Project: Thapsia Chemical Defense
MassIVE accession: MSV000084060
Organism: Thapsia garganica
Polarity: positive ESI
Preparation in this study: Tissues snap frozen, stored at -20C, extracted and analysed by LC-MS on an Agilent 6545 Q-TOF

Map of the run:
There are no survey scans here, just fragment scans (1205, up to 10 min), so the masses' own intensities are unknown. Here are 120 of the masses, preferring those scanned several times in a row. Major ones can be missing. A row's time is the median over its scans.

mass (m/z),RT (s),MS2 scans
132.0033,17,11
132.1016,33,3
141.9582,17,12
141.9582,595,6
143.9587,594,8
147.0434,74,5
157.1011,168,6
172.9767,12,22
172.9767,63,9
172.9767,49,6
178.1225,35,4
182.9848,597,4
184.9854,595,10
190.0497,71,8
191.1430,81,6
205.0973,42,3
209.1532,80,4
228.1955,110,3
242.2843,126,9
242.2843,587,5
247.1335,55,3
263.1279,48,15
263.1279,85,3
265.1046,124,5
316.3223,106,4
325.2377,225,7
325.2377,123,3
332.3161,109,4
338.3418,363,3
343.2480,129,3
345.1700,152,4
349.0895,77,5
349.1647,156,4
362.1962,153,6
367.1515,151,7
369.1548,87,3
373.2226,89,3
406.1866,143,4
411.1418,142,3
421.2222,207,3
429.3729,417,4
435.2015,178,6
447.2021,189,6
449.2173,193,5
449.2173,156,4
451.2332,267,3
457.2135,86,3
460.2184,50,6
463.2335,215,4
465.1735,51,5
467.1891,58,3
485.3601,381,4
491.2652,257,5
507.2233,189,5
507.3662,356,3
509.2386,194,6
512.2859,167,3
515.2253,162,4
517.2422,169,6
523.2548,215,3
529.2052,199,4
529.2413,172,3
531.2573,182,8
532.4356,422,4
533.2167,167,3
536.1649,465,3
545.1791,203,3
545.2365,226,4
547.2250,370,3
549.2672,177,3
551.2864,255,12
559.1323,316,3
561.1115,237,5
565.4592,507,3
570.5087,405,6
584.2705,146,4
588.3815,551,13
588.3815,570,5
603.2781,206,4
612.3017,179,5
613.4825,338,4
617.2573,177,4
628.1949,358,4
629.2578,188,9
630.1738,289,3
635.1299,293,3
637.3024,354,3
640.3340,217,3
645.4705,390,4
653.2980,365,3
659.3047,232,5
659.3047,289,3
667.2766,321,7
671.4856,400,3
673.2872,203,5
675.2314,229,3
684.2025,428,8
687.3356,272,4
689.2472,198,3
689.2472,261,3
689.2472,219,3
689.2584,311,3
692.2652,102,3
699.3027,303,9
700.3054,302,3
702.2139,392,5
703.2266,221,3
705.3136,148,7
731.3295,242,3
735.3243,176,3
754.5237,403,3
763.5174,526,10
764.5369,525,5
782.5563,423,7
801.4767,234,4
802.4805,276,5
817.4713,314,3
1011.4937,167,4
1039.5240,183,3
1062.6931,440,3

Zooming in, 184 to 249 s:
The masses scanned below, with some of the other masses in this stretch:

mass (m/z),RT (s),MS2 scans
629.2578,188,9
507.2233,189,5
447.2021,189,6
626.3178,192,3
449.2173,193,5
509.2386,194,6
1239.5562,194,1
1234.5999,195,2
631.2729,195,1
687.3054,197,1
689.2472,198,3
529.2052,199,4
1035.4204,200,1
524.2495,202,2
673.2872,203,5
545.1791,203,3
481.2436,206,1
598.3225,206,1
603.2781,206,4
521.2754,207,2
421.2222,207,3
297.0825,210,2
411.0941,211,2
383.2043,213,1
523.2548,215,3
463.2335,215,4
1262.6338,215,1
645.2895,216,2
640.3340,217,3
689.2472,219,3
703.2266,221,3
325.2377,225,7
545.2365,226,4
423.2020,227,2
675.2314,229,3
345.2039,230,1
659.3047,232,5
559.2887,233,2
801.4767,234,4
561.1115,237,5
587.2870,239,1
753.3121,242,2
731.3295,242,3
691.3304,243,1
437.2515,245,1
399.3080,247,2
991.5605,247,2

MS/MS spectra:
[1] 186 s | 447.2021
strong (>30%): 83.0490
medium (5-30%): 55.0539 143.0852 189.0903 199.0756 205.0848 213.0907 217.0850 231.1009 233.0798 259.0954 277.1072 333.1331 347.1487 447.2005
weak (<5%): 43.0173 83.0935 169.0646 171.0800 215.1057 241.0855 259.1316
Best ion formula, uncertain: C24H31O8+.
Assigned peaks: 55.0539 = C4H7+; 83.0490 = C5H7O+; 143.0852 = C11H11+; 169.0646 = C12H9O+; 171.0800 = C12H11O+; 189.0903 = C12H13O2+; 199.0756 = C13H11O2+; 205.0848 = C12H13O3+; 213.0907 = C14H13O2+; 215.1057 = C14H15O2+; 217.0850 = C13H13O3+; 231.1009 = C14H15O3+; 233.0798 = C13H13O4+; 259.0954 = C15H15O4+; 259.1316 = C16H19O3+; 277.1072 = C15H17O5+; 333.1331 = C18H21O6+; 347.1487 = C19H23O6+; 447.2005 = precursor

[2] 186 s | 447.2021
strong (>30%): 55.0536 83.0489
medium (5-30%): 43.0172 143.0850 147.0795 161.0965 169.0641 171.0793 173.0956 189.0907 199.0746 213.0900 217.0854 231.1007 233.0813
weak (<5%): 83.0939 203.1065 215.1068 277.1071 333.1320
Level 3: related to the [M+H]+ ion of Tifruticin, desoxy-3-dehydro-15-hydroxy, C=C1C(=O)OC2C=C(CO)C(=O)C=CC(C)(O)CC(OC(=O)C(C)=CC)C12, with +C4H6O (+70.0419 Da). 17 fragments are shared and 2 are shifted. Ion C24H31O8+, neutral C24H30O8. The formula is firmer than the structure.
Assigned peaks: 55.0536 = C4H7+; 83.0489 = C5H7O+; 143.0850 = C11H11+; 161.0965 = C11H13O+; 171.0793 = C12H11O+; 189.0907 = C12H13O2+; 199.0746 = C13H11O2+; 203.1065 = C13H15O2+; 213.0900 = C14H13O2+; 215.1068 = C14H15O2+; 217.0854 = C13H13O3+; 231.1007 = C14H15O3+; 277.1071 = C15H17O5+

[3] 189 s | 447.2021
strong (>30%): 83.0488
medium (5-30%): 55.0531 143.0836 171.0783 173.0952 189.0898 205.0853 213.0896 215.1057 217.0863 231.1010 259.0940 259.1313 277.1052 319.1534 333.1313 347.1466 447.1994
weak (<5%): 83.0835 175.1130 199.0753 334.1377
Best ion formula, uncertain: C24H31O8+.
Assigned peaks: 55.0531 = C4H7+; 83.0488 = C5H7O+; 173.0952 = C12H13O+; 189.0898 = C12H13O2+; 199.0753 = C13H11O2+; 205.0853 = C12H13O3+; 213.0896 = C14H13O2+; 215.1057 = C14H15O2+; 217.0863 = C13H13O3+; 231.1010 = C14H15O3+; 259.1313 = C16H19O3+; 277.1052 = C15H17O5+; 319.1534 = C18H23O5+; 333.1313 = C18H21O6+; 347.1466 = C19H23O6+; 447.1994 = precursor

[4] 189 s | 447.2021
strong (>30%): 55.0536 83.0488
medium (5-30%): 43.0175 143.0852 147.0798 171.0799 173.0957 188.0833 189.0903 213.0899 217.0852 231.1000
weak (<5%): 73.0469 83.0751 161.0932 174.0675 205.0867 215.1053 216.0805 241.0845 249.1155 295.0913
Composition C24H31O8+; not identified further.
Assigned peaks: 43.0175 = C2H3O+; 55.0536 = C4H7+; 83.0488 = C5H7O+; 143.0852 = C11H11+; 147.0798 = C10H11O+; 171.0799 = C12H11O+; 173.0957 = C12H13O+; 189.0903 = C12H13O2+; 205.0867 = C12H13O3+; 213.0899 = C14H13O2+; 215.1053 = C14H15O2+; 217.0852 = C13H13O3+; 231.1000 = C14H15O3+; 241.0845 = C15H13O3+

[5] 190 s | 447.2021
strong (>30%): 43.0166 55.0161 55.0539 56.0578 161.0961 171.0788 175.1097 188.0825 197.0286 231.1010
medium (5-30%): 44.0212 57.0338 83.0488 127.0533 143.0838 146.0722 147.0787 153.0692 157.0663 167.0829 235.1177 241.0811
Best ion formula, uncertain: C24H31O8+.
Assigned peaks: 43.0166 = C2H3O+; 55.0539 = C4H7+; 57.0338 = C3H5O+; 83.0488 = C5H7O+; 127.0533 = C10H7+; 146.0722 = C10H10O+•; 153.0692 = C12H9+; 161.0961 = C11H13O+; 188.0825 = C12H12O2+•; 197.0286 = C5H9O8+; 231.1010 = C14H15O3+; 235.1177 = C10H19O6+

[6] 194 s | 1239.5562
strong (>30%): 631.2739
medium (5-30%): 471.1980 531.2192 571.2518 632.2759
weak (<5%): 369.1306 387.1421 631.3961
Composition C62H88NaO24+; not identified further. This ion alone may not settle the call. Much of the strong signal is not assigned to this ion.

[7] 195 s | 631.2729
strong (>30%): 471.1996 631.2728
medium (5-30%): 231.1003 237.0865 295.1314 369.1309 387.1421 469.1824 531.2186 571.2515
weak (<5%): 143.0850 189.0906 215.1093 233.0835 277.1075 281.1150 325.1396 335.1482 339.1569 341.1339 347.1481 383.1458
Tentatively CC=C(C)C(=O)OC1C(C)=C2C(C1OC(=O)CC(C)C)C(C)(OC(C)=O)CC(OC(=O)CCC)C1(O)C2OC(=O)C1(C)O or a related isomer (C31H44O12, [M+Na]+).
Chance of each structure for C31H44O12 [M+Na]+: CC=C(C)C(=O)OC1C(C)=C2C(C1OC(=O)CC(C)C)C(C)(OC(C)=O)CC(OC(=O)CCC)C1(O)C2OC(=O)C1(C)O 13%; CC=C(C)C(=O)OC1C(C)=C2C(C1OC(=O)CCCC)C(C)(OC(C)=O)CC(OC(=O)CCC)C1(O)C2OC(=O)C1(C)O 7%; CC=C(C)C(=O)OC1C(C)=C2C(C1OC(=O)CCC)C(C)(OC(C)=O)CC(OC(=O)C(C)CC)C1(O)C2OC(=O)C1(C)O (in silico) 5%; not listed 75%
Assigned peaks: 143.0850 = C11H11+; 189.0906 = C12H13O2+; 237.0865 = C14H14NaO2+; 277.1075 = C15H17O5+; 325.1396 = C18H22NaO4+; 469.1824 = C24H30NaO8+; 571.2515 = C29H40NaO10+; 631.2728 = precursor

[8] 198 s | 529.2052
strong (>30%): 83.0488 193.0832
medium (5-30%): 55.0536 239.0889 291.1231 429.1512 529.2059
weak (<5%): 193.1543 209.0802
Likely Neohelmanthicin A, CC=C(C)C(=O)OC(c1cc(OC)c2c(c1)OCO2)C(C)OC(=O)C(C)(O)C(C)OC(=O)C(C)=CC (C26H34O10, [M+Na]+). Class: Benzodioxoles.
Chance of each structure for C26H34O10 [M+Na]+: Neohelmanthicin A, CC=C(C)C(=O)OC(c1cc(OC)c2c(c1)OCO2)C(C)OC(=O)C(C)(O)C(C)OC(=O)C(C)=CC 73%; CC=C(C)C(=O)OC(c1cc(OC)c2c(c1)OCO2)C(C)OC(=O)C(C)(OC(=O)C(C)=CC)C(C)O 3%; not listed 24%
Assigned peaks: 55.0536 = C4H7+; 83.0488 = C5H7O+; 193.0832 = C9H14NaO3+; 209.0802 = C11H13O4+; 239.0889 = C10H16NaO5+; 291.1231 = C16H19O5+; 529.2059 = precursor

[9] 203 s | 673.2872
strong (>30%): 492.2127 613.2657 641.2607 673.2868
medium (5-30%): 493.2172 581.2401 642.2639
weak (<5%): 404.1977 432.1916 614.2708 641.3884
Likely formula C36H40N4O9 ([M+H]+, ion C36H41N4O9+). Class: Tetrapyrroles and derivatives.
Assigned peaks: 581.2401 = C33H33N4O6+; 613.2657 = C34H37N4O7+; 641.2607 = C35H37N4O8+; 673.2868 = precursor

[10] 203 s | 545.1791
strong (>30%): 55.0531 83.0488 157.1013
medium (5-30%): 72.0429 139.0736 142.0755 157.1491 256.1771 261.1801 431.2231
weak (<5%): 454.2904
Appears at about the same time as scan 8, and the two masses fit one molecule, C26H34O10, as [M+Na]+ there and [M+K]+ here. So this ion is probably C26H34KO10+.
Assigned peaks: 55.0531 = C4H7+; 83.0488 = C5H7O+; 157.1013 = C12H13+

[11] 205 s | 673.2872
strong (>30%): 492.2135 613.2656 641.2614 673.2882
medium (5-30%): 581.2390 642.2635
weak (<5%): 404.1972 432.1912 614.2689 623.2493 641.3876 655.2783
Likely formula C36H40N4O9 ([M+H]+, ion C36H41N4O9+).
Assigned peaks: 404.1972 = C24H26N3O3+; 581.2390 = C33H33N4O6+; 613.2656 = C34H37N4O7+; 623.2493 = C35H35N4O7+; 641.2614 = C35H37N4O8+; 655.2783 = C36H39N4O8+; 673.2882 = precursor

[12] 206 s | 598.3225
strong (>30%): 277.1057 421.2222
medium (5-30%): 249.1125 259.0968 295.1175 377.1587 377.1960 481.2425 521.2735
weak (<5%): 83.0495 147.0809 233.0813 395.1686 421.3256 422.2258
[M+NH4]+ of C30H44O11; best candidate, uncertain: CC=C(C)C(=O)OC1C(C)=C2C(C1OC(=O)CCCCCCC)C(C)(OC(C)=O)CC(O)C1(O)C2OC(=O)C1(C)O.
Chance of each structure for C30H44O11 [M+NH4]+: CC=C(C)C(=O)OC1C(C)=C2C(C1OC(=O)CCCCCCC)C(C)(OC(C)=O)CC(O)C1(O)C2OC(=O)C1(C)O 53%; CC=C(C)C(=O)OC1C(C)=C2C(C1OC(=O)CCCCCCC)C(C)(OC(C)=O)CC1OC(=O)C(C)(O)C1(O)C2O 16%; not listed 31%
Assigned peaks: 83.0495 = C5H7O+; 249.1125 = C14H17O4+; 259.0968 = C15H15O4+; 277.1057 = C15H17O5+; 295.1175 = C15H19O6+; 377.1587 = C20H25O7+; 377.1960 = C21H29O6+; 395.1686 = C20H27O8+; 421.2222 = C23H33O7+; 481.2425 = C25H37O9+; 521.2735 = C28H41O9+

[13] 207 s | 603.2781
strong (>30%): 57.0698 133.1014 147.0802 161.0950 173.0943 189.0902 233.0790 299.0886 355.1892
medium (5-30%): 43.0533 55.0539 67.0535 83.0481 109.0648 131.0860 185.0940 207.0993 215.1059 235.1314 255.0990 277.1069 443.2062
Elutes with scan 12, and the two masses fit one molecule, C30H44O11, as [M+NH4]+ there and [M+Na]+ here. So this ion is probably C30H44NaO11+.
Assigned peaks: 43.0533 = C3H7+; 55.0539 = C4H7+; 57.0698 = C4H9+; 67.0535 = C5H7+; 83.0481 = C5H7O+; 109.0648 = C7H9O+; 131.0860 = C10H11+; 133.1014 = C10H13+; 147.0802 = C10H11O+; 161.0950 = C11H13O+; 173.0943 = C10H14NaO+; 185.0940 = C11H14NaO+; 189.0902 = C12H13O2+; 207.0993 = C10H16NaO3+; 215.1059 = C14H15O2+; 255.0990 = C14H16NaO3+; 277.1069 = C15H17O5+; 299.0886 = C15H16NaO5+

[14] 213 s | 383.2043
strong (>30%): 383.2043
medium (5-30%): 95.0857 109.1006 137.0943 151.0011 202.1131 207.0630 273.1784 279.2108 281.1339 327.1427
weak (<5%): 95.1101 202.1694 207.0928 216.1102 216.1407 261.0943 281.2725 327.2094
Tentatively Tributyl citrate, CCCCOC(=O)CC(O)(CC(=O)OCCCC)C(=O)OCCCC or a related isomer (C18H32O7, [M+Na]+). Class: Carboxylic acids and derivatives.
Chance of each structure for C18H32O7 [M+Na]+: Tributyl citrate, CCCCOC(=O)CC(O)(CC(=O)OCCCC)C(=O)OCCCC 47%; not listed 53%
Assigned peaks: 95.0857 = C7H11+; 109.1006 = C8H13+; 137.0943 = C7H14NaO+; 151.0011 = C5H4NaO4+; 207.0630 = C9H12NaO4+; 261.0943 = C9H18NaO7+; 281.1339 = C13H22NaO5+; 327.1427 = C14H24NaO7+; 383.2043 = precursor

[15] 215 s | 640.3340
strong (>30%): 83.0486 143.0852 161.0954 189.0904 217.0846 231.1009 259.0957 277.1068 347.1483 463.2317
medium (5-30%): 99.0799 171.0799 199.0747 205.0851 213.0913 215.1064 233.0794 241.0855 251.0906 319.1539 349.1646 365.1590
Likely formula C32H46O12 ([M+NH4]+, ion C32H50NO12+).
Chance of each structure for C32H46O12 [M+NH4]+: thapsigargicin, CC=C(C)C(=O)OC1C(C)=C2C(C1OC(=O)CCCCC)C(C)(OC(C)=O)CC(OC(=O)CCC)C1(O)C2OC(=O)C1(C)O 43%; CC=C(C)C(=O)OC1C(C)=C2C(C1OC(=O)CCCC)C(C)(OC(C)=O)CC(OC(=O)C(C)CC)C1(O)C2OC(=O)C1(C)O 7%; not listed 50%
Assigned peaks: 83.0486 = C5H7O+; 99.0799 = C6H11O+; 143.0852 = C11H11+; 161.0954 = C11H13O+; 171.0799 = C12H11O+; 189.0904 = C12H13O2+; 199.0747 = C13H11O2+; 205.0851 = C12H13O3+; 213.0913 = C14H13O2+; 215.1064 = C14H15O2+; 217.0846 = C13H13O3+; 231.1009 = C14H15O3+; 233.0794 = C13H13O4+; 241.0855 = C15H13O3+; 251.0906 = C13H15O5+; 259.0957 = C15H15O4+; 277.1068 = C15H17O5+; 319.1539 = C18H23O5+; 347.1483 = C19H23O6+; 349.1646 = C19H25O6+; 365.1590 = C19H25O7+; 463.2317 = C25H35O8+

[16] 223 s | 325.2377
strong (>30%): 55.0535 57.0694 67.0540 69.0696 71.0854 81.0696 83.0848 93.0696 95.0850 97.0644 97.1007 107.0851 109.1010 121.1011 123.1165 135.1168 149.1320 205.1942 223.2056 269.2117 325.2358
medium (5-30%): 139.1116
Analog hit: MG 16:1 | [M+H-H2O]+ | delta +13.9793 | +O -H2. 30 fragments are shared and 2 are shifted. That gives C19H33O4+. Probably CH2 oxidized to a carbonyl; the site is not known. Treat the relationship as a lead only.
Assigned peaks: 55.0535 = C4H7+; 57.0694 = C4H9+; 67.0540 = C5H7+; 69.0696 = C5H9+; 71.0854 = C5H11+; 81.0696 = C6H9+; 83.0848 = C6H11+; 93.0696 = C7H9+; 95.0850 = C7H11+; 97.0644 = C6H9O+; 97.1007 = C7H13+; 107.0851 = C8H11+; 109.1010 = C8H13+; 121.1011 = C9H13+; 123.1165 = C9H15+; 135.1168 = C10H15+; 139.1116 = C9H15O+; 149.1320 = C11H17+; 325.2358 = precursor

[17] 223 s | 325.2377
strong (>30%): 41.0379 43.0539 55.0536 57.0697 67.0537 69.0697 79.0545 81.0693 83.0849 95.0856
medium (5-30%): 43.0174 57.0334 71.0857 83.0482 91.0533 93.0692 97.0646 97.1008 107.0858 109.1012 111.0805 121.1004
Composition C19H33O4+; not identified further.
Assigned peaks: 41.0379 = C3H5+; 43.0174 = C2H3O+; 43.0539 = C3H7+; 55.0536 = C4H7+; 57.0334 = C3H5O+; 57.0697 = C4H9+; 67.0537 = C5H7+; 69.0697 = C5H9+; 71.0857 = C5H11+; 79.0545 = C6H7+; 81.0693 = C6H9+; 83.0482 = C5H7O+; 83.0849 = C6H11+; 91.0533 = C7H7+; 93.0692 = C7H9+; 95.0856 = C7H11+; 97.0646 = C6H9O+; 97.1008 = C7H13+; 107.0858 = C8H11+; 109.1012 = C8H13+; 111.0805 = C7H11O+; 121.1004 = C9H13+

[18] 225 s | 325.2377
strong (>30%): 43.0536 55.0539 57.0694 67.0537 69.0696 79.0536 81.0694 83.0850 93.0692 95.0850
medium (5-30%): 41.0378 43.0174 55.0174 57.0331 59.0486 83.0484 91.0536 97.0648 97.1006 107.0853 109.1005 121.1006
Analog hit: Prostaglandin H1 | CCCCCC(O)C=CC1C2CC(OO2)C1CCCCCCC(=O)O | [M+H-H2O]+ | delta -12.0000 | -C. 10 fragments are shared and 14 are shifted. That gives C19H33O4+. The scaffold is a hypothesis.
Assigned peaks: 43.0536 = C3H7+; 55.0539 = C4H7+; 57.0694 = C4H9+; 67.0537 = C5H7+; 69.0696 = C5H9+; 79.0536 = C6H7+; 81.0694 = C6H9+; 83.0850 = C6H11+; 91.0536 = C7H7+; 93.0692 = C7H9+; 95.0850 = C7H11+; 97.0648 = C6H9O+; 97.1006 = C7H13+; 107.0853 = C8H11+; 109.1005 = C8H13+; 121.1006 = C9H13+

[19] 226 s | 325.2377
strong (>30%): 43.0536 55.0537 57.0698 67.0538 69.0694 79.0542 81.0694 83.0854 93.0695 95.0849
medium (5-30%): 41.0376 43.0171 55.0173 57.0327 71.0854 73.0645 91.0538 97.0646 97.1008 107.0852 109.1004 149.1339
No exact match. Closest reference: Prostaglandin H1, CCCCCC(O)C=CC1C2CC(OO2)C1CCCCCCC(=O)O ([M+H-H2O]+ 337.2373), shifted by -12.0000 (-C). (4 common, 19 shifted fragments) That gives C19H33O4+. The scaffold is a hypothesis.
Assigned peaks: 43.0536 = C3H7+; 55.0537 = C4H7+; 57.0698 = C4H9+; 67.0538 = C5H7+; 69.0694 = C5H9+; 71.0854 = C5H11+; 73.0645 = C4H9O+; 79.0542 = C6H7+; 81.0694 = C6H9+; 83.0854 = C6H11+; 91.0538 = C7H7+; 93.0695 = C7H9+; 95.0849 = C7H11+; 97.0646 = C6H9O+; 97.1008 = C7H13+; 107.0852 = C8H11+; 109.1004 = C8H13+

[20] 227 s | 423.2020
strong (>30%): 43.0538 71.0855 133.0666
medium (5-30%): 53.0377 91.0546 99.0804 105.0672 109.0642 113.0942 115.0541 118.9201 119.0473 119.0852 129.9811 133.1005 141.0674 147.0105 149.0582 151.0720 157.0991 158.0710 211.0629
Best ion formula, uncertain: C22H31O8+. This scan alone may not settle the call.
Assigned peaks: 43.0538 = C3H7+; 53.0377 = C4H5+; 71.0855 = C5H11+; 91.0546 = C7H7+; 99.0804 = C6H11O+; 109.0642 = C7H9O+; 115.0541 = C9H7+; 119.0852 = C9H11+; 133.1005 = C10H13+

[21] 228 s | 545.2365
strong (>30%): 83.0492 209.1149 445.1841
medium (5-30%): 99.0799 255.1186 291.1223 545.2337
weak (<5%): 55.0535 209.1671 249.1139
Likely Neohelmanthicin C, CC=C(C)C(=O)OC(c1cc(OC)c2c(c1)OCO2)C(C)OC(=O)C(C)(O)C(C)OC(=O)CCCCC (C27H38O10, [M+Na]+).
Chance of each structure for C27H38O10 [M+Na]+: Neohelmanthicin C, CC=C(C)C(=O)OC(c1cc(OC)c2c(c1)OCO2)C(C)OC(=O)C(C)(O)C(C)OC(=O)CCCCC 72%; not listed 28%
Assigned peaks: 83.0492 = C5H7O+; 99.0799 = C6H11O+; 209.1149 = C10H18NaO3+; 255.1186 = C11H20NaO5+; 291.1223 = C16H19O5+; 545.2337 = precursor

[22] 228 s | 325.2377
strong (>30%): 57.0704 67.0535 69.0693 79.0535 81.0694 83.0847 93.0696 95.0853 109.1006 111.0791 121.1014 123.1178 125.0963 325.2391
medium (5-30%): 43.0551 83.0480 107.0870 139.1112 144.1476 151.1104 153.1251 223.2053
Composition C19H33O4+; not identified further.
Assigned peaks: 43.0551 = C3H7+; 57.0704 = C4H9+; 67.0535 = C5H7+; 69.0693 = C5H9+; 79.0535 = C6H7+; 81.0694 = C6H9+; 83.0480 = C5H7O+; 83.0847 = C6H11+; 93.0696 = C7H9+; 95.0853 = C7H11+; 109.1006 = C8H13+; 111.0791 = C7H11O+; 121.1014 = C9H13+; 123.1178 = C9H15+; 125.0963 = C8H13O+; 139.1112 = C9H15O+; 151.1104 = C10H15O+; 223.2053 = C15H27O+; 325.2391 = precursor

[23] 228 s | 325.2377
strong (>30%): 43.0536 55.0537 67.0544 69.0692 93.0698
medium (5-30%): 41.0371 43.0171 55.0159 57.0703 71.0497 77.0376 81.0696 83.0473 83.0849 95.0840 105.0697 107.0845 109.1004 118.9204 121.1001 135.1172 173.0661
Composition C19H33O4+; not identified further.
Assigned peaks: 43.0171 = C2H3O+; 43.0536 = C3H7+; 55.0537 = C4H7+; 57.0703 = C4H9+; 67.0544 = C5H7+; 69.0692 = C5H9+; 71.0497 = C4H7O+; 77.0376 = C6H5+; 81.0696 = C6H9+; 83.0849 = C6H11+; 93.0698 = C7H9+; 105.0697 = C8H9+; 107.0845 = C8H11+; 109.1004 = C8H13+; 121.1001 = C9H13+; 135.1172 = C10H15+

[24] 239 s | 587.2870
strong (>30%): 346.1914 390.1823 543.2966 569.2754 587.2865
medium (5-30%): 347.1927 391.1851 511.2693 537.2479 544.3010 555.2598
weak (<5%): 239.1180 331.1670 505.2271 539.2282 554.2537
Likely formula C33H38N4O6 ([M+H]+, ion C33H39N4O6+). Class: Tetrapyrroles and derivatives.
Assigned peaks: 346.1914 = C22H24N3O+; 511.2693 = C31H35N4O3+; 537.2479 = C32H33N4O4+; 539.2282 = C31H31N4O5+; 543.2966 = C32H39N4O4+; 555.2598 = C32H35N4O5+; 569.2754 = C33H37N4O5+; 587.2865 = precursor

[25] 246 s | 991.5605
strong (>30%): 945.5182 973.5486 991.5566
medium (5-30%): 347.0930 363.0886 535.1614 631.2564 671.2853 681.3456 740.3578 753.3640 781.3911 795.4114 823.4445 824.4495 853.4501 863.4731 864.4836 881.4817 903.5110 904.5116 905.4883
Mass differences fit H2O to 973.5486, C2H6O to 945.5182. Formula: undetermined. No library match.

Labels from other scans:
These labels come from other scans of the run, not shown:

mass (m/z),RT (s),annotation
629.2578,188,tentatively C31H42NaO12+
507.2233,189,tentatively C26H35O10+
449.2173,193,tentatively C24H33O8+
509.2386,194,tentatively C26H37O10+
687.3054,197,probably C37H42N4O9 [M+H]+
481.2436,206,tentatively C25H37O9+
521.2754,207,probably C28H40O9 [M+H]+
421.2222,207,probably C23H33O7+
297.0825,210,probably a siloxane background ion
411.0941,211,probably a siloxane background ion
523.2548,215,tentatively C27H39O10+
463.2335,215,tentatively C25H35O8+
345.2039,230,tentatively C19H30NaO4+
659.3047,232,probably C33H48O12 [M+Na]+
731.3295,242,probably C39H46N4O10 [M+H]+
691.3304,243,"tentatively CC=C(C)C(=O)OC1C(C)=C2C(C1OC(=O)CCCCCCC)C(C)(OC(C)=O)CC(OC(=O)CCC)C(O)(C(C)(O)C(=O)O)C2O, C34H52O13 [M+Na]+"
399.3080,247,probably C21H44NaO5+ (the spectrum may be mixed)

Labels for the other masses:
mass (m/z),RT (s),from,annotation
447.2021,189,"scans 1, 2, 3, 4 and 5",probably C24H30O8 [M+H]+
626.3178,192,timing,probably [M+NH4]+ of the molecule that gives 631.2729 (C31H44O12)
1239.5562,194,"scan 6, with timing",probably [2M+Na]+ of the molecule that gives 631.2729 (C31H44O12)
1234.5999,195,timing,probably [2M+NH4]+ of the molecule that gives 631.2729 (C31H44O12)
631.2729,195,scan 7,"tentatively CC=C(C)C(=O)OC1C(C)=C2C(C1OC(=O)CC(C)C)C(C)(OC(C)=O)CC(OC(=O)CCC)C1(O)C2OC(=O)C1(C)O or an isomer, C31H44O12 [M+Na]+"
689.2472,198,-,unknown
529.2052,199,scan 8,"likely Neohelmanthicin A, C26H34O10 [M+Na]+"
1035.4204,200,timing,probably [2M+Na]+ of the molecule that gives 529.2052 (likely Neohelmanthicin A)
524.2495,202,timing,probably [M+NH4]+ of the molecule that gives 529.2052 (likely Neohelmanthicin A)
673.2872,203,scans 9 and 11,probably C36H40N4O9 [M+H]+
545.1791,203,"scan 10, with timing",probably [M+K]+ of the molecule that gives 529.2052 (likely Neohelmanthicin A)
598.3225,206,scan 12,"tentatively CC=C(C)C(=O)OC1C(C)=C2C(C1OC(=O)CCCCCCC)C(C)(OC(C)=O)CC(O)C1(O)C2OC(=O)C1(C)O, C30H44O11 [M+NH4]+"
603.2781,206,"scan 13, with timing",probably [M+Na]+ of the molecule that gives 598.3225 (C30H44O11)
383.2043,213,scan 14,"tentatively Tributyl citrate or an isomer, C18H32O7 [M+Na]+, usually a lab contaminant"
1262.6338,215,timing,probably [2M+NH4]+ of the molecule that gives 640.3340 (C32H46O12)
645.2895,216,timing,probably [M+Na]+ of the molecule that gives 640.3340 (C32H46O12)
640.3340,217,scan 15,probably C32H46O12 [M+NH4]+
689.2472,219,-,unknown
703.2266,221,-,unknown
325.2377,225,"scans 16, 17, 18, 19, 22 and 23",C19H33O4+
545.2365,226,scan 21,"likely Neohelmanthicin C, C27H38O10 [M+Na]+"
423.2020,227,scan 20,tentatively C22H31O8+
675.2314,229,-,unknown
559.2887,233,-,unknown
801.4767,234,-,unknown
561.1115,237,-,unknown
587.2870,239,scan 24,probably C33H38N4O6 [M+H]+
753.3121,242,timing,probably [M+Na]+ of the molecule that gives 731.3295 (C39H46N4O10)
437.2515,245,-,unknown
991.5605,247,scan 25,unknown

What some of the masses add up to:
- At 195 s, 4 masses probably come from one molecule, tentatively CC=C(C)C(=O)OC1C(C)=C2C(C1OC(=O)CC(C)C)C(C)(OC(C)=O)CC(OC(=O)CCC)C1(O)C2OC(=O)C1(C)O or an isomer (C31H44O12): 631.2729 [M+Na]+, 626.3178 [M+NH4]+, 1239.5562 [2M+Na]+ and 1234.5999 [2M+NH4]+.
- At 199 s, 4 masses probably come from one molecule, likely Neohelmanthicin A (C26H34O10): 529.2052 [M+Na]+, 524.2495 [M+NH4]+, 545.1791 [M+K]+ and 1035.4204 [2M+Na]+.
- At 206 s, 2 masses probably come from one molecule, tentatively CC=C(C)C(=O)OC1C(C)=C2C(C1OC(=O)CCCCCCC)C(C)(OC(C)=O)CC(O)C1(O)C2OC(=O)C1(C)O (C30H44O11): 598.3225 [M+NH4]+ and 603.2781 [M+Na]+.
- At 217 s, 3 masses probably come from one molecule, C32H46O12: 640.3340 [M+NH4]+, 645.2895 [M+Na]+ and 1262.6338 [2M+NH4]+.
- At 242 s, 2 masses probably come from one molecule, C39H46N4O10: 731.3295 [M+H]+ and 753.3121 [M+Na]+.